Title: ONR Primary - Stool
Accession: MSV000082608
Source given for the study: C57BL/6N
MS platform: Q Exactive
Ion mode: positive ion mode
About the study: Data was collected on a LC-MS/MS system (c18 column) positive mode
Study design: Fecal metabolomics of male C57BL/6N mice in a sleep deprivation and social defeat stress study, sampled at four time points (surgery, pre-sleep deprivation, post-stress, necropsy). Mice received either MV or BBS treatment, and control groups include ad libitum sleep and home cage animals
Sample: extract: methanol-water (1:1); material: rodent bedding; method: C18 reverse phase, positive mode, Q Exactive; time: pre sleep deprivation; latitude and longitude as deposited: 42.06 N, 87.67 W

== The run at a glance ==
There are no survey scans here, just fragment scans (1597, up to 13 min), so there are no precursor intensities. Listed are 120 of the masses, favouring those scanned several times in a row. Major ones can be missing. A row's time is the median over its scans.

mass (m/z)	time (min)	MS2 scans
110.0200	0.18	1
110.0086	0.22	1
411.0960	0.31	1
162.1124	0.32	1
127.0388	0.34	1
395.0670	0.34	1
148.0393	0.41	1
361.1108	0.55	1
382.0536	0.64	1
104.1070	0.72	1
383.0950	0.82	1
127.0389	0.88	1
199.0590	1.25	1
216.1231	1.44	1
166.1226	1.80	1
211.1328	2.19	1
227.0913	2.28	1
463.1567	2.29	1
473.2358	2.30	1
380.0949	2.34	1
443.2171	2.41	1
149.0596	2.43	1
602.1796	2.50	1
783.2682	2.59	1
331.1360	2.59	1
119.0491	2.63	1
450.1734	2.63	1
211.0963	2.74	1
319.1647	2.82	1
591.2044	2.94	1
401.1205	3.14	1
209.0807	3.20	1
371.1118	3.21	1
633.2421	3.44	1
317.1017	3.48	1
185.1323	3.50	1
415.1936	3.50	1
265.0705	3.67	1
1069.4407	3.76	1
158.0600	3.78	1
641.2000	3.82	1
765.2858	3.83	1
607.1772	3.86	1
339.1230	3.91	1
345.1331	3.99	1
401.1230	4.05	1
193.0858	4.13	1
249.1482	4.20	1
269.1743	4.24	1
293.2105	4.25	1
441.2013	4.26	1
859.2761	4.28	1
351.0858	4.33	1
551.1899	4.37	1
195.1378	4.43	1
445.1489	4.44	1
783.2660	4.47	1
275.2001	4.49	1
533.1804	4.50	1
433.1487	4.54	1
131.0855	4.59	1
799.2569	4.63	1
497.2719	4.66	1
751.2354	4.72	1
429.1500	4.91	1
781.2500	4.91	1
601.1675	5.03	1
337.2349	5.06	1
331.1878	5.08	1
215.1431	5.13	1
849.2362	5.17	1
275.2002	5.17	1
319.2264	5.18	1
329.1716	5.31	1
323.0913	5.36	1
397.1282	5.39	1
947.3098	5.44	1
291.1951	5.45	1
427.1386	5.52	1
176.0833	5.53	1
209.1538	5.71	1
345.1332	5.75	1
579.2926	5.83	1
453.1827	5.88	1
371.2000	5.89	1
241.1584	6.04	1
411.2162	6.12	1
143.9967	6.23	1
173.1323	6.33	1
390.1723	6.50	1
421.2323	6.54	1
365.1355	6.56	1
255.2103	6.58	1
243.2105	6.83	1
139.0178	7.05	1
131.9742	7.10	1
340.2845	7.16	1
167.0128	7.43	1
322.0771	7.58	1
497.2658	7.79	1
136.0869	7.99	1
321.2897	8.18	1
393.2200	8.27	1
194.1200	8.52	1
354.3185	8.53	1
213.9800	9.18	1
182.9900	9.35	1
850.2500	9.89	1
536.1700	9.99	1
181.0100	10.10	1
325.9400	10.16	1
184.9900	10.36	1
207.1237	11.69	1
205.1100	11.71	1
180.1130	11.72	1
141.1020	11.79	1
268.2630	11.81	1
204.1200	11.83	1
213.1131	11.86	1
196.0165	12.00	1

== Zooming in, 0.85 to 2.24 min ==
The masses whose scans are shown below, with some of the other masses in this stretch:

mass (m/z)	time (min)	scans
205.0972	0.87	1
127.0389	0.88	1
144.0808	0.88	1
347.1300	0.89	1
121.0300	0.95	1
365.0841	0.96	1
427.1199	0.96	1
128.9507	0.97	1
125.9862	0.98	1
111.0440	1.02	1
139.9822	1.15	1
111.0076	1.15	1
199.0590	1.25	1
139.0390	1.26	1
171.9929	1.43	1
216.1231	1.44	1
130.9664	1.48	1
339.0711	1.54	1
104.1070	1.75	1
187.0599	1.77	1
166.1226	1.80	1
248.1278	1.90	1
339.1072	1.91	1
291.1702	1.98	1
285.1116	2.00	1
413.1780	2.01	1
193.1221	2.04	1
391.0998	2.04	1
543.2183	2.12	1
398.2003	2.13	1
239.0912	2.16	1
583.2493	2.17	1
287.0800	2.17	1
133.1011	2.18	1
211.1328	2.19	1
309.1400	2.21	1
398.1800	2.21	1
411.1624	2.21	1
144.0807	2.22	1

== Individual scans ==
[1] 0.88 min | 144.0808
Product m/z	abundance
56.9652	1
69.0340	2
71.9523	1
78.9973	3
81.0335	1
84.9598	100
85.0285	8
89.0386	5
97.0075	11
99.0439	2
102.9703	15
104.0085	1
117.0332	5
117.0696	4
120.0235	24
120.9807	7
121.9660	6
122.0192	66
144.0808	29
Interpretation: Ion formula probably C10H10N+. This spectrum alone may not be enough to confirm it. Much of the strong signal is not assigned to this ion.

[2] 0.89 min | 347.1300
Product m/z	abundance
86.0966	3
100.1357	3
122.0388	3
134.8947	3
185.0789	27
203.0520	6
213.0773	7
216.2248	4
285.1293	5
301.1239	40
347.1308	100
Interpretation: Ion formula probably C13H24NaO9+. A better scan would help confirm this.

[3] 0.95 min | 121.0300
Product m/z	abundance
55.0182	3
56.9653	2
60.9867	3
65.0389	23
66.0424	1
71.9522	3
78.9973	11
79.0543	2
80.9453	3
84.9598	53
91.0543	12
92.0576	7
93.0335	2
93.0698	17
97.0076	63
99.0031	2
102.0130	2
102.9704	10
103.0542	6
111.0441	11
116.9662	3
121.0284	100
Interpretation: Ion formula probably C7H5O2+.

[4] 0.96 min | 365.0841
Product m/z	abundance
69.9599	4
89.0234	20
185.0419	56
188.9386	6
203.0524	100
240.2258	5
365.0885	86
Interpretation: Tentative formulas, best first: C15H18NaO9+, score 0.71; C21H17O4S+, score 0.19. Top candidate: [M+Na]+ of C15H18O9. If C15H18NaO9+: fragments: 203.0524 C6H12NaO6+, 185.0419 C6H10NaO5+, 89.0234 C3H5O3+.

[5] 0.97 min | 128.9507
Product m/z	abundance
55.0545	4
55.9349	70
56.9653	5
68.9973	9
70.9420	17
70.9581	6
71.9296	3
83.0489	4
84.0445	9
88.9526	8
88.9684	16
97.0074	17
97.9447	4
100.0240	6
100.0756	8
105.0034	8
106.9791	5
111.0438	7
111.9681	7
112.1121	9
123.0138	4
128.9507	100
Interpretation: Reads as iron adduct ion (FeC2H3NO2+). Estimated probability 0.97.

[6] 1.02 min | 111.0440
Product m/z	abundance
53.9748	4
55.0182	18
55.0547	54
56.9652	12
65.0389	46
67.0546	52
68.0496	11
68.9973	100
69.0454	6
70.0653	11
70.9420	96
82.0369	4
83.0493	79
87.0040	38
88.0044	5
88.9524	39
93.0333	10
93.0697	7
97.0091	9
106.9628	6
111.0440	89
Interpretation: Neutral losses: CO to 83.0493, C3H6 to 68.9973, CO2 to 67.0546, CH2O2 to 65.0389. By mass alone: 93.0333 C6H5O+, 83.0493 C5H7O+, 67.0546 C5H7+, 65.0389 C5H5+, 55.0547 C4H7+, 55.0182 C3H3O+.

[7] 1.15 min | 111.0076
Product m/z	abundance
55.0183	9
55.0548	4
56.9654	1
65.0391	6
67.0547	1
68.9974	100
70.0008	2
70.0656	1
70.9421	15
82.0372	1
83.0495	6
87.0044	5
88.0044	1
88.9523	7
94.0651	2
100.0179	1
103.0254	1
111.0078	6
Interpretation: Ion formula probably C5H3O3+. Estimated probability 0.56.
Structure candidates, most likely first: Acetonedicarboxylic acid, O=C(O)CC(=O)CC(=O)O as [M+H-2H2O]+ 25%; 4,5-dihydroxypyran-2-one, O=c1cc(O)c(O)co1 as [M+H-H2O]+ 4%; other 71%
Annotated peaks: 111.0078: C5H3O3+ (precursor); 68.9974: C3HO2+ loss of C2H2O; 55.0183: C3H3O+ loss of C2O2

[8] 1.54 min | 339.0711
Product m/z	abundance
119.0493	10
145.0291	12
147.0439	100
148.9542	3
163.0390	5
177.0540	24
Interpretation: C15H15O9+; most likely C15H14O9 as [M+H]+. No structure assigned. Estimated probability 0.82.
Annotated peaks: 177.0540: C10H9O3+; 163.0390: C9H7O3+; 147.0439: C9H7O2+; 145.0291: C9H5O2+; 119.0493: C8H7O+

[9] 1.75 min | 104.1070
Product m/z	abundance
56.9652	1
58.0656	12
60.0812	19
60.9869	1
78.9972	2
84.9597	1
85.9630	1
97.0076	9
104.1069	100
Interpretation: Likely Choline, C[N+](C)(C)CCO (C5H14NO, [M]+). Estimated probability 0.88. Class: Organonitrogen compounds. A better scan would help confirm this.
Structure candidates for C5H14NO [M]+, most likely first: Choline, C[N+](C)(C)CCO 88%; other 12%
Annotated peaks: 104.1069: C5H14NO+ (precursor); 60.0812: C3H10N+ protonated trimethylamine; 58.0656: C3H8N+ dimethyliminium

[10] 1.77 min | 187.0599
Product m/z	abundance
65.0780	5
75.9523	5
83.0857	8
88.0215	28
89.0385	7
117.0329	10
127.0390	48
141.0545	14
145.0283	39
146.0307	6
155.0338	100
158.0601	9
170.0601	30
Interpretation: C8H11O5+; most likely C8H10O5 as [M+H]+. No structure assigned. Estimated probability 0.89.
Structure candidates for C8H10O5 [M+H]+, most likely first: dimethyl (2Z,4E)-2-hydroxyhexa-2,4-dienedioate, COC(=O)C=CC=C(O)C(=O)OC 7%; 4R-Talactone B, COC(=O)CC1=C(O)C(=O)OC1C 3%; other 90%
Annotated peaks: 155.0338: C7H7O4+ loss of CH4O; 141.0545: C7H9O3+ loss of CH2O2; 127.0390: C6H7O3+ loss of C2H4O2; 89.0385: C7H5+

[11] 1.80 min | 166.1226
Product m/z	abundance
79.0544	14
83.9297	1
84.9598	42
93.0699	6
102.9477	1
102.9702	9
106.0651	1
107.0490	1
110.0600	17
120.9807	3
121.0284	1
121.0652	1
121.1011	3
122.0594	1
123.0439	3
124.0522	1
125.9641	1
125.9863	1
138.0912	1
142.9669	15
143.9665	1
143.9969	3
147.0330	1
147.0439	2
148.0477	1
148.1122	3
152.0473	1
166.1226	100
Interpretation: Ion formula probably C10H16NO+.

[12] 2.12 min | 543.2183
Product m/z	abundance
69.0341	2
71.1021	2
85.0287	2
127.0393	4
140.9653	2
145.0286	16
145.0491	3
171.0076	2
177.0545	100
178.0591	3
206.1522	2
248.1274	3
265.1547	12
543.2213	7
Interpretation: Tentative formulas, best first: C24H35N2O12+, score 0.44.

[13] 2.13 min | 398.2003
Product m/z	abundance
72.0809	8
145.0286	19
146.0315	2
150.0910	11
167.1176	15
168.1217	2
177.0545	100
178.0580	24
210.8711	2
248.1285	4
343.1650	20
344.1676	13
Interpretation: C19H29N2O7+; most likely C19H28N2O7 as [M+H]+. No structure assigned. What was isolated is the M+1 isotope of that ion. Estimated probability 0.75.

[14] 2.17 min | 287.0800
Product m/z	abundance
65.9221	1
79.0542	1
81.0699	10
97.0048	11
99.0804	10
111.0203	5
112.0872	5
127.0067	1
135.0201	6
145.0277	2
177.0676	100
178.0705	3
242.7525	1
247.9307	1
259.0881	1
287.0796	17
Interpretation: Likely CCC1(COP(C)(=O)OC)COP(C)(=O)OC1 (C9H20O6P2, [M+H]+). Estimated probability 0.78. Class: Organooxygen compounds.
Structure candidates for C9H20O6P2 [M+H]+, most likely first: CCC1(COP(C)(=O)OC)COP(C)(=O)OC1 78%; other 22%
Annotated peaks: 287.0796: C9H21O6P2+ (precursor); 177.0676: C7H14O3P+ (*CC1(CC)COP(C)(=O)OC1); 135.0201: C4H8O3P+; 111.0203: C2H8O3P+; 99.0804: C6H11O+; 97.0048: CH6O3P+; 81.0699: C6H9+

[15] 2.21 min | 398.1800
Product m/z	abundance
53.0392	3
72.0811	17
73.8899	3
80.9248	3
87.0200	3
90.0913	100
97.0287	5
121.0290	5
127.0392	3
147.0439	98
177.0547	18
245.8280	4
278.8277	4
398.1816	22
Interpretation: Tentative formulas, best first: C19H28NO8+, score 0.69. If C19H28NO8+: fragments: 177.0547 C10H9O3+, 147.0439 C9H7O2+, 121.0290 C7H5O2+, 97.0287 C5H5O2+.

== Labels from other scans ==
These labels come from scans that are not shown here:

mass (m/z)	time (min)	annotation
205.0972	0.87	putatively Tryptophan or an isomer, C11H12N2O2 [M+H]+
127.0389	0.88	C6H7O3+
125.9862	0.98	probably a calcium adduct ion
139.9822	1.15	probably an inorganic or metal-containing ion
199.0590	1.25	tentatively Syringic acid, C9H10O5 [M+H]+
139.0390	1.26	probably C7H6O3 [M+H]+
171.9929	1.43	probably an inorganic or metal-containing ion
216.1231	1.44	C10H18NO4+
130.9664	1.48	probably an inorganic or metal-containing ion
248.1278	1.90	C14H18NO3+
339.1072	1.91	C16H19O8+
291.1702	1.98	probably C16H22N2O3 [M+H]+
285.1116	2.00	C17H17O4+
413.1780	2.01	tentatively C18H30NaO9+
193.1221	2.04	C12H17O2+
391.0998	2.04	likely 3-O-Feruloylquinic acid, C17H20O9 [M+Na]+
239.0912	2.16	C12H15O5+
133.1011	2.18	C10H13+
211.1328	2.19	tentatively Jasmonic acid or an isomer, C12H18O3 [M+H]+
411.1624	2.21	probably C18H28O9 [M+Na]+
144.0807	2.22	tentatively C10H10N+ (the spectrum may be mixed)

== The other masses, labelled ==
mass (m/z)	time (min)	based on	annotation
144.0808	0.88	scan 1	tentatively C10H10N+ (the spectrum may be mixed)
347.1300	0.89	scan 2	tentatively C13H24NaO9+
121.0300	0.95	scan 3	tentatively C7H5O2+
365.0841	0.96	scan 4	unknown
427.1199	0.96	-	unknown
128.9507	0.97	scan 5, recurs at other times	probably an iron adduct ion (perhaps background, or a peak's tail)
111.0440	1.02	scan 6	unknown
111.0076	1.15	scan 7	tentatively C5H3O3+
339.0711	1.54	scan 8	probably C15H14O9 [M+H]+
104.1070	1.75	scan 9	likely Choline, C5H14NO [M]+
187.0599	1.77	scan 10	probably C8H10O5 [M+H]+
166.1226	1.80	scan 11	tentatively C10H16NO+
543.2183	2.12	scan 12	unknown
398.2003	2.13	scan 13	perhaps an isotope peak of C19H29N2O7+
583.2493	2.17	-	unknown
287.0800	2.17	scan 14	likely CCC1(COP(C)(=O)OC)COP(C)(=O)OC1, C9H20O6P2 [M+H]+, usually a lab contaminant
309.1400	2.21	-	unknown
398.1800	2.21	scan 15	unknown